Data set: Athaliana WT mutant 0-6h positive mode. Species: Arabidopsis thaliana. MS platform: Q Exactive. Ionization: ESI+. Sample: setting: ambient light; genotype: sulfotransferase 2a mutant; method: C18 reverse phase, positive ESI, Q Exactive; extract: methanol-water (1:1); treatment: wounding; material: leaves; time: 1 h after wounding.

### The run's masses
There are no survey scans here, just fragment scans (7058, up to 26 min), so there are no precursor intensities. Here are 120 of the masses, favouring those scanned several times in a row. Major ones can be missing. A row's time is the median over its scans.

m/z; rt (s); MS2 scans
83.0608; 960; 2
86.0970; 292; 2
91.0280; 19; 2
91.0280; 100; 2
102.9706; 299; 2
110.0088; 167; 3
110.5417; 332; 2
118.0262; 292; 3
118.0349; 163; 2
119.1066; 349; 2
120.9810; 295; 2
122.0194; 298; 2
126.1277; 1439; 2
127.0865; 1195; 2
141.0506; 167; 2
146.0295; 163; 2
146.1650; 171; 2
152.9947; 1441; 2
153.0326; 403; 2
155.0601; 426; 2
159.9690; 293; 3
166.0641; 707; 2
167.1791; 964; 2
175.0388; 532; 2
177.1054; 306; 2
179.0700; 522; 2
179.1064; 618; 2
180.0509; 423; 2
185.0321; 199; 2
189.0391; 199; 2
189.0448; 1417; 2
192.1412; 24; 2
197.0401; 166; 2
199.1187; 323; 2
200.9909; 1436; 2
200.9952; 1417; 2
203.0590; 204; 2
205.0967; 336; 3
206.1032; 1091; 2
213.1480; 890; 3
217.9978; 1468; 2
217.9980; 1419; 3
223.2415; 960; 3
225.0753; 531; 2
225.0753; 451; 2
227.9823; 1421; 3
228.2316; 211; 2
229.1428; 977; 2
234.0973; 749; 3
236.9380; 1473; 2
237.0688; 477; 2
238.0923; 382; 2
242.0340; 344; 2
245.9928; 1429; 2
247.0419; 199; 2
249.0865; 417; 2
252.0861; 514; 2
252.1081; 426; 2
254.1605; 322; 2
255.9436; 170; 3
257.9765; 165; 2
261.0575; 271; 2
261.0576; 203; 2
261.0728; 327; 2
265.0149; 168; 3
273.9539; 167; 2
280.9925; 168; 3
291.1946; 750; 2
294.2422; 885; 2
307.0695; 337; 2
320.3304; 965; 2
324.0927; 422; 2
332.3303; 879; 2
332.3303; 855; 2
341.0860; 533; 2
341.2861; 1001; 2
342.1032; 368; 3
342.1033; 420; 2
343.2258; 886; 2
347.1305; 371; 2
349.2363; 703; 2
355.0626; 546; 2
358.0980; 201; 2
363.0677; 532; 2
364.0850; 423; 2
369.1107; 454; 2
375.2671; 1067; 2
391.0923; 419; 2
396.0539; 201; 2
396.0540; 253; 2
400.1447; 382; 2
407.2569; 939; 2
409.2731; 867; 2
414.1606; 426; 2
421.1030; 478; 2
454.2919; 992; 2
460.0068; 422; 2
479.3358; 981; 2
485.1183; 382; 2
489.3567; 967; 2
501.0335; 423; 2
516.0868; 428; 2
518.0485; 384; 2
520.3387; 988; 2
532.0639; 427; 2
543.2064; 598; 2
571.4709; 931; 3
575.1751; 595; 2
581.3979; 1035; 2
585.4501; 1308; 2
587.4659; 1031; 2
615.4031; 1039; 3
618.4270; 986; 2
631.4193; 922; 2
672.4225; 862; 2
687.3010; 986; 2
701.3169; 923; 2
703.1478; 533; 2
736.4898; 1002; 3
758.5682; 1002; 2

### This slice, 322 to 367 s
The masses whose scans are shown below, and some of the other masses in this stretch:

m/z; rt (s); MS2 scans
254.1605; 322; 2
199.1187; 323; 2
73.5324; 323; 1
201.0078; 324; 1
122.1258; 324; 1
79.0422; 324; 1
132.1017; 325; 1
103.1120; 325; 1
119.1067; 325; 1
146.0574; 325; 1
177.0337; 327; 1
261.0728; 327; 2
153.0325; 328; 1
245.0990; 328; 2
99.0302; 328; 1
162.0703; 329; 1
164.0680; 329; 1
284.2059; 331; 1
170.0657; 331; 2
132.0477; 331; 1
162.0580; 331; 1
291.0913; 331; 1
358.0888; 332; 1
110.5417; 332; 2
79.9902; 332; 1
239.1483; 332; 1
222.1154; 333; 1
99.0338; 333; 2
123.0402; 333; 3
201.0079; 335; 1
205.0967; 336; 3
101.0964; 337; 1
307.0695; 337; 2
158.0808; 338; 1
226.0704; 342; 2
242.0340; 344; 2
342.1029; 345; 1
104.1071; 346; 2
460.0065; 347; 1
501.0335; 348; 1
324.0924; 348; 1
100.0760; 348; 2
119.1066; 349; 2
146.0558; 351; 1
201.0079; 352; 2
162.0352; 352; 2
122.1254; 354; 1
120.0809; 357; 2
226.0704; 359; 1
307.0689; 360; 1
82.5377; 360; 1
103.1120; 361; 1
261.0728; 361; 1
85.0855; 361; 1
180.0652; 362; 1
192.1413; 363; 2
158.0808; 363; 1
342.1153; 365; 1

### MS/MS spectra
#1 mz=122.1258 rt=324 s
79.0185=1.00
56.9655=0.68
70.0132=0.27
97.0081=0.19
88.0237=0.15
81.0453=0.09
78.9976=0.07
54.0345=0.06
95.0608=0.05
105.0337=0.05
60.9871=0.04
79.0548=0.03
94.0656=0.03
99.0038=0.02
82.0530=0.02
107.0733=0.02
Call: No confident formula. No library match.

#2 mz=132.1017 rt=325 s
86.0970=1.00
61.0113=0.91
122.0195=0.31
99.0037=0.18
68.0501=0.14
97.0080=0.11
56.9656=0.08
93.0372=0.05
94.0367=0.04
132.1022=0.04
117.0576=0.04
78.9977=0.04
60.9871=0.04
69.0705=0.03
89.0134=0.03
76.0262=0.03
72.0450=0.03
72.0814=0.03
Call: Likely formula C6H13NO2 ([M+H]+, ion C6H14NO2+). Much of the strong signal is not assigned to this ion.

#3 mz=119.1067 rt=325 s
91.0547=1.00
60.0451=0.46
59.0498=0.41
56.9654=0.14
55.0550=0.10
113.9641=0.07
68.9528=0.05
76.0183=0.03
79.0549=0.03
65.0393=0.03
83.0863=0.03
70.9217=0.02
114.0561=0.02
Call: Ion formula probably C6H15O2+. Much of the strong signal is not assigned to this ion.

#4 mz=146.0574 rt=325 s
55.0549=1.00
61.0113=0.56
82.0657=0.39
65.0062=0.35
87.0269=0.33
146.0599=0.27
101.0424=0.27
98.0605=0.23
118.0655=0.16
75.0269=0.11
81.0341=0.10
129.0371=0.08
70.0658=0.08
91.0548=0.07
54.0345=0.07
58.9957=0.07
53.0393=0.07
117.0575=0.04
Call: Low-mass fragments fit 98.0605 C5H8NO+, 91.0548 C7H7+, 82.0657 C5H8N+, 81.0341 C5H5O+, 70.0658 C4H8N+, 55.0549 C4H7+, 54.0345 C3H4N+, 53.0393 C4H5+. No confident formula. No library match.

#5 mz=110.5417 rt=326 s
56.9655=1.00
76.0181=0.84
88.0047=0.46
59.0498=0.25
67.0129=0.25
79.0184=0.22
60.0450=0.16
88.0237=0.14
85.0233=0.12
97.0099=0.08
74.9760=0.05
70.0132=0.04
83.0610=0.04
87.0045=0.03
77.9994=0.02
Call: No confident formula. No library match.

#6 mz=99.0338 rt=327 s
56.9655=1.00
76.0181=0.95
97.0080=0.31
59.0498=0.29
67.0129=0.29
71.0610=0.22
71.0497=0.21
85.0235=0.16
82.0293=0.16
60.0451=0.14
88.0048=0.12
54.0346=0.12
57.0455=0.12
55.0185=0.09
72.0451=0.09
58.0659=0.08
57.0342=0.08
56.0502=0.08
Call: Low-mass fragments fit 82.0293 C4H4NO+, 57.0342 C3H5O+, 55.0185 C3H3O+, 54.0346 C3H4N+. No confident formula. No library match.

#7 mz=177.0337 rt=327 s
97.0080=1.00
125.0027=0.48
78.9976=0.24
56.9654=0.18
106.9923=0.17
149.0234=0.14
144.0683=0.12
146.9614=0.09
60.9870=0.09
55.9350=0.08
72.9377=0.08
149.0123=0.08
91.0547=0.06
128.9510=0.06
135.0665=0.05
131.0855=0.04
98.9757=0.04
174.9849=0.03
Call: Likely calcium adduct ion: CaC7H9N2O+. Estimated probability 0.56.

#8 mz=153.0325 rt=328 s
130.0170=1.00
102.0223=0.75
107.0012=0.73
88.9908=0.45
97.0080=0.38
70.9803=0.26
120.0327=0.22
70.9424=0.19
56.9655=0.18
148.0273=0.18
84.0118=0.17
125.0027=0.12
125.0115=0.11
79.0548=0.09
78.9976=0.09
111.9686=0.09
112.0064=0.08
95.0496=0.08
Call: Mass differences fit C2H4 to 125.0027. Low-mass fragments fit 79.0548 C6H7+. No confident formula. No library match.

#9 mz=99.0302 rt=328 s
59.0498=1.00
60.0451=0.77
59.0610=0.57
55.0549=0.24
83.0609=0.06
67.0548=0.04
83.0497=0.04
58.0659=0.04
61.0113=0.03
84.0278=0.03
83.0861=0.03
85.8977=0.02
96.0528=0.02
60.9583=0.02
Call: Low-mass fragments fit 60.0451 C2H6NO+. No confident formula. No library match.

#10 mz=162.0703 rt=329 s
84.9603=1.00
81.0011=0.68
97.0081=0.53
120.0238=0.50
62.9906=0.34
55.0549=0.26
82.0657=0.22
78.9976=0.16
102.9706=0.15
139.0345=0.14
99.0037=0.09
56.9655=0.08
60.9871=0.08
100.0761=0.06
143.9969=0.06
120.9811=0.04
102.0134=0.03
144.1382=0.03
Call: Mass differences fit C3H6 to 120.0238. Low-mass fragments fit 100.0761 C5H10NO+, 82.0657 C5H8N+, 55.0549 C4H7+. No confident formula. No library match.

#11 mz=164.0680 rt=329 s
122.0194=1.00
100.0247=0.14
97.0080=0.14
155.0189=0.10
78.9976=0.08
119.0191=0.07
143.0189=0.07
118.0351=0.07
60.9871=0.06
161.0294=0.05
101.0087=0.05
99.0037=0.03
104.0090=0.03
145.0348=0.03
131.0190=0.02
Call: Likely magnesium adduct ion: MgC8H12O2+. This scan alone may not settle the call. Estimated probability 0.70.

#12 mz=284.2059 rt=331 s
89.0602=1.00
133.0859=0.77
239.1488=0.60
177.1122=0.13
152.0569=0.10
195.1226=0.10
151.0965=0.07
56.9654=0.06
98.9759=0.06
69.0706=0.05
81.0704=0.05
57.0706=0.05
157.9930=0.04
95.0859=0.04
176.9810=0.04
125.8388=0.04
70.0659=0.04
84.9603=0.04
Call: Tentatively 3,6,9,12,15-Pentaoxaheptadecan-1-ol, CCOCCOCCOCCOCCOCCO (C12H26O6, [M+NH4]+). Estimated probability 0.52.
Peak assignments:
- 57.0706: C4H9+
- 69.0706: C5H9+
- 81.0704: C6H9+
- 89.0602: C4H9O2+
- 95.0859: C7H11+
- 133.0859: C6H13O3+
- 151.0965: C6H15O4+
- 195.1226: C8H19O5+ loss of C4H11NO
- 239.1488: C10H23O6+ loss of C2H7N
Structure candidates for C12H26O6 [M+NH4]+, most likely first:
- 3,6,9,12,15-Pentaoxaheptadecan-1-ol, CCOCCOCCOCCOCCOCCO, p=0.52
- something else, p=0.48

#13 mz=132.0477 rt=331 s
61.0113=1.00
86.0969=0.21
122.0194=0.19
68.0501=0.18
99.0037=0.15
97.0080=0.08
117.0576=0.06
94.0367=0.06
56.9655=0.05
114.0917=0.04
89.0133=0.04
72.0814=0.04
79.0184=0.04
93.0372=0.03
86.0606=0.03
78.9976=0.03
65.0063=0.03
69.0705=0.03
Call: Ion formula probably C5H10NOS+. Estimated probability 0.54.
Peak assignments:
- 61.0113: C2H5S+ loss of C3H5NO
- 68.0501: C4H6N+ loss of CH4OS
- 72.0814: C4H10N+ loss of COS
Structure candidates for C5H9NOS [M+H]+, most likely first:
- 3-cyanopropyl-methyl-oxidosulfanium, C[S+]([O-])CCCC#N, p=0.40
- something else, p=0.60

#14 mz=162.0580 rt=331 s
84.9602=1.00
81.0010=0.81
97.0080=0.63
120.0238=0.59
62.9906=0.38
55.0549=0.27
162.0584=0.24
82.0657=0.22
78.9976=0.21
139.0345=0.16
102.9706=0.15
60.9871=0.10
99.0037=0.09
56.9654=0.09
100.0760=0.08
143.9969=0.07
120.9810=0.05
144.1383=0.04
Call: Likely formula C6H11NO2S ([M+H]+, ion C6H12NO2S+). Estimated probability 0.93.
Peak assignments:
- 55.0549: C4H7+
- 62.9906: CH3OS+ loss of C5H9NO
- 81.0010: CH5O2S+ loss of C5H7N
- 82.0657: C5H8N+ loss of CH4O2S
- 100.0760: C5H10NO+ loss of CH2OS
- 162.0584: C6H12NO2S+ (precursor)

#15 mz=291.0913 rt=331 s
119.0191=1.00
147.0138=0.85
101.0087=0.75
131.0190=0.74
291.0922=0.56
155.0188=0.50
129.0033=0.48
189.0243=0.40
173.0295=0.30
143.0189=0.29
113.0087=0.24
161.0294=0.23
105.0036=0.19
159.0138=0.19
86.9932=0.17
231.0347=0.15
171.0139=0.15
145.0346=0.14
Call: Mass differences fit C6H10O4 to 145.0346. No confident formula. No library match.

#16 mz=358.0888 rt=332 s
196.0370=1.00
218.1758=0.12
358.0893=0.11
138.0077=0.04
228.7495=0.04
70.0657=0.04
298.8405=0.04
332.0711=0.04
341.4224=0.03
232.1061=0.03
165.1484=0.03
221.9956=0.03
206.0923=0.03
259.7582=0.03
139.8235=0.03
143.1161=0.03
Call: Mass differences fit C6H10O5 to 196.0370. Formula candidates: C16H17NNaO7+ 0.29. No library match.

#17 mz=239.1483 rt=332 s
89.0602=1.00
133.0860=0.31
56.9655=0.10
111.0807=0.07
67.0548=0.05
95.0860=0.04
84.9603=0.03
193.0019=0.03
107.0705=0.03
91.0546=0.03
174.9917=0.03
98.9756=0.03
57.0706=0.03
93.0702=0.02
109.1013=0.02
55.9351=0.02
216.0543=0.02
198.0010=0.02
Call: Ion formula C10H23O6+; adduct and structure open. Estimated probability 1.00. Likely class: Organooxygen compounds. Possibly formed in the source.
Peak assignments:
- 67.0548: C5H7+
- 89.0602: C4H9O2+
- 95.0860: C7H11+
- 111.0807: C7H11O+
- 133.0860: C6H13O3+

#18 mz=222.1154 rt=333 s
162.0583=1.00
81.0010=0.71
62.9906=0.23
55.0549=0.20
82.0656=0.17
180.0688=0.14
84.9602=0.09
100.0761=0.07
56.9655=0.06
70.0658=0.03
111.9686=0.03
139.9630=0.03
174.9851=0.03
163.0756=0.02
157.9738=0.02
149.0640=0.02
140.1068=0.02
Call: Ion formula probably C9H20NO3S+. Estimated probability 0.51.
Peak assignments:
- 55.0549: C4H7+
- 62.9906: CH3OS+
- 81.0010: CH5O2S+
- 82.0656: C5H8N+
- 100.0761: C5H10NO+
- 162.0583: C6H12NO2S+ loss of C3H8O
- 180.0688: C6H14NO3S+ loss of C3H6

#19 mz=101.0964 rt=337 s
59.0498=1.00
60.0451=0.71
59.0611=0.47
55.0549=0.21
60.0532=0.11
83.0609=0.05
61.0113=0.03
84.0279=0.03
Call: Ion formula probably C6H13O+. This spectrum alone may not be enough to confirm it.

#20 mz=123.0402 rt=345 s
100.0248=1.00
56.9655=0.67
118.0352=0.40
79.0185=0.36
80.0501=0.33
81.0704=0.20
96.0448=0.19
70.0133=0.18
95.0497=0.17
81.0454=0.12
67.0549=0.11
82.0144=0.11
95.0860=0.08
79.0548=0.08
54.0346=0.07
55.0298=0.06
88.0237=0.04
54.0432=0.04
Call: Likely magnesium adduct ion: MgC4H7N2O+. This scan alone may not settle the call. Estimated probability 0.90.

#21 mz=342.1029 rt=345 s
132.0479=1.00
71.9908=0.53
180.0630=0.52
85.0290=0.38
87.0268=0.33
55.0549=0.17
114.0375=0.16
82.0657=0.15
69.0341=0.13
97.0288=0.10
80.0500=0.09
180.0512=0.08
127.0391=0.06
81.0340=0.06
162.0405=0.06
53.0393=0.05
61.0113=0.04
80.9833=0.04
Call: Tentatively 4-(methylthio)butyldesulfoglucosinolate, CSCCCCC(=NO)SC1OC(CO)C(O)C(O)C1O (C12H23NO6S2, [M+H]+). Estimated probability 0.63.
Peak assignments:
- 53.0393: C4H5+
- 55.0549: C4H7+
- 61.0113: C2H5S+
- 69.0341: C4H5O+
- 71.9908: C2H2NS+
- 80.0500: C5H6N+
- 80.9833: CH5S2+
- 81.0340: C5H5O+
- 82.0657: C5H8N+
- 85.0290: C4H5O2+
- 87.0268: C4H7S+
- 97.0288: C5H5O2+
- 114.0375: C5H8NS+
- 127.0391: C6H7O3+
- 132.0479: C5H10NOS+
Structure candidates for C12H23NO6S2 [M+H]+, most likely first:
- 4-(methylthio)butyldesulfoglucosinolate, CSCCCCC(=NO)SC1OC(CO)C(O)C(O)C1O, p=0.63
- something else, p=0.37

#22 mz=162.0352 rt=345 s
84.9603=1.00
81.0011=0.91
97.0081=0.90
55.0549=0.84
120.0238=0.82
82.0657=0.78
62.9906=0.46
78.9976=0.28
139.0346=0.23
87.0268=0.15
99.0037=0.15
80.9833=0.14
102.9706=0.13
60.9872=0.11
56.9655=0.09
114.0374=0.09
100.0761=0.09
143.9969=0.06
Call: No confident formula. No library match.

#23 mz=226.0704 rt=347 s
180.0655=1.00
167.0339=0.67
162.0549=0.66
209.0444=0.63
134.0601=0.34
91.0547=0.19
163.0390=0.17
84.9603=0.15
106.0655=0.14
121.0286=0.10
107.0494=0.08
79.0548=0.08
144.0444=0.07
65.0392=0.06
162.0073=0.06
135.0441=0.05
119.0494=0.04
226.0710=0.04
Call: Likely formula C10H11NO5 ([M+H]+, ion C10H12NO5+). Estimated probability 1.00.
Peak assignments:
- 65.0392: C5H5+
- 79.0548: C6H7+
- 91.0547: C7H7+
- 106.0655: C7H8N+
- 107.0494: C7H7O+
- 119.0494: C8H7O+
- 121.0286: C7H5O2+
- 134.0601: C8H8NO+ loss of C2H4O4
- 135.0441: C8H7O2+ loss of C2H5NO3
- 144.0444: C9H6NO+
- 162.0549: C9H8NO2+ loss of CH2O2 + H2O
- 163.0390: C9H7O3+ loss of CH5NO2
- 167.0339: C8H7O4+ loss of C2H5NO
- 180.0655: C9H10NO3+ loss of CH2O2
- 209.0444: C10H9O5+ loss of NH3
- 226.0710: C10H12NO5+ (precursor)
Structure candidates for C10H11NO5 [M+H]+, most likely first:
- 3-carboxytyrosine, NC(Cc1ccc(O)c(C(=O)O)c1)C(=O)O, p=0.50
- something else, p=0.50

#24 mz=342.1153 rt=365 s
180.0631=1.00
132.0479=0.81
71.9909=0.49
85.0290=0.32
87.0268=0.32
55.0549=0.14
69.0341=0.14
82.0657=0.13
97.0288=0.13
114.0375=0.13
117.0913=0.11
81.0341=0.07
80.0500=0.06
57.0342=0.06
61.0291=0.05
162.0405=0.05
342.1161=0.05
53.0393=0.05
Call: Mass differences fit C6H10O5 to 180.0631. Low-mass fragments fit 117.0913 C6H13O2+, 97.0288 C5H5O2+, 85.0290 C4H5O2+, 82.0657 C5H8N+, 81.0341 C5H5O+, 80.0500 C5H6N+, 69.0341 C4H5O+, 61.0291 C2H5O2+, 57.0342 C3H5O+, 55.0549 C4H7+. No confident formula. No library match.

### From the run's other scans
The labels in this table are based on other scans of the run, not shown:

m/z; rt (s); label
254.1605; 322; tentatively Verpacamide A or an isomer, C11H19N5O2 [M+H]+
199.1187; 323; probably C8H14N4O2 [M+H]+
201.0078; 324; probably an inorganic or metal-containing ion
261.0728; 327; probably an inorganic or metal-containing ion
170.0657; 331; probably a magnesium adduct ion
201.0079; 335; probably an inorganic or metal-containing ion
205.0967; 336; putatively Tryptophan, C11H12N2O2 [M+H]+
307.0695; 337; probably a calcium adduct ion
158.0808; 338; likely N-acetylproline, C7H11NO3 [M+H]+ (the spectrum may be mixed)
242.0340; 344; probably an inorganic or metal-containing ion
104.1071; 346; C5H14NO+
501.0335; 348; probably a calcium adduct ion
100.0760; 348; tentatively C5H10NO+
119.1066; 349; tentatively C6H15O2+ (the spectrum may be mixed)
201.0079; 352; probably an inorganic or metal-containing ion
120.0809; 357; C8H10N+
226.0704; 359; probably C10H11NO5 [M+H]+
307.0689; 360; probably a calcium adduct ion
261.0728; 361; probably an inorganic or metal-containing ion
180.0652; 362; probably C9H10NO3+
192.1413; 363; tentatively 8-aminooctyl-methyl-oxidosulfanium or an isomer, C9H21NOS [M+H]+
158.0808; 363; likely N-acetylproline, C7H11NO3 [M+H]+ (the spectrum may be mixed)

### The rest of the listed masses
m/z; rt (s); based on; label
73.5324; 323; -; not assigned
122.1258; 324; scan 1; not assigned
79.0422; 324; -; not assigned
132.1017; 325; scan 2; probably C6H13NO2 [M+H]+ (the spectrum may be mixed)
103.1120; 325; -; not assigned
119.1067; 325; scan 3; tentatively C6H15O2+ (the spectrum may be mixed)
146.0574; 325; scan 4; not assigned
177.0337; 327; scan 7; probably a calcium adduct ion
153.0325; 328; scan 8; not assigned
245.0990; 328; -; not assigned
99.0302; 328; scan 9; not assigned
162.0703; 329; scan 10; not assigned
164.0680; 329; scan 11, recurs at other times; probably a magnesium adduct ion (perhaps background, or a peak's tail)
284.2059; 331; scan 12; tentatively 3,6,9,12,15-Pentaoxaheptadecan-1-ol, C12H26O6 [M+NH4]+, usually a lab contaminant
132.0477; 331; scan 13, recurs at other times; tentatively C5H10NOS+ (perhaps background, or a peak's tail)
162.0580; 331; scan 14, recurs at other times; probably C6H11NO2S [M+H]+ (perhaps background, or a peak's tail)
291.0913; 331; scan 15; not assigned
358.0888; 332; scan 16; not assigned
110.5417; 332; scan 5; not assigned
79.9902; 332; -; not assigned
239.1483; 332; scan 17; C10H23O6+
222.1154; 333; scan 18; tentatively C9H20NO3S+
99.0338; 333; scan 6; not assigned
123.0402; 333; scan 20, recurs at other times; probably a magnesium adduct ion (perhaps background, or a peak's tail)
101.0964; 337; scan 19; tentatively C6H13O+
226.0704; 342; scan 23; probably C10H11NO5 [M+H]+
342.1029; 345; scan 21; tentatively 4-(methylthio)butyldesulfoglucosinolate, C12H23NO6S2 [M+H]+
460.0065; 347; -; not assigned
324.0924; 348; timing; probably [M+H-H2O]+ of the molecule that gives 342.1029 (tentatively 4-(methylthio)butyldesulfoglucosinolate)
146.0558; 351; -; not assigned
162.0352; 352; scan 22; not assigned
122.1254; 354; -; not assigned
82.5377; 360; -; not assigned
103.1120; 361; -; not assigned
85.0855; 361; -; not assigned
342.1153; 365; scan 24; not assigned

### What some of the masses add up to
- At 345 s, 2 masses probably come from one molecule, tentatively 4-(methylthio)butyldesulfoglucosinolate (C12H23NO6S2): 342.1029 [M+H]+ and 324.0924 [M+H-H2O]+.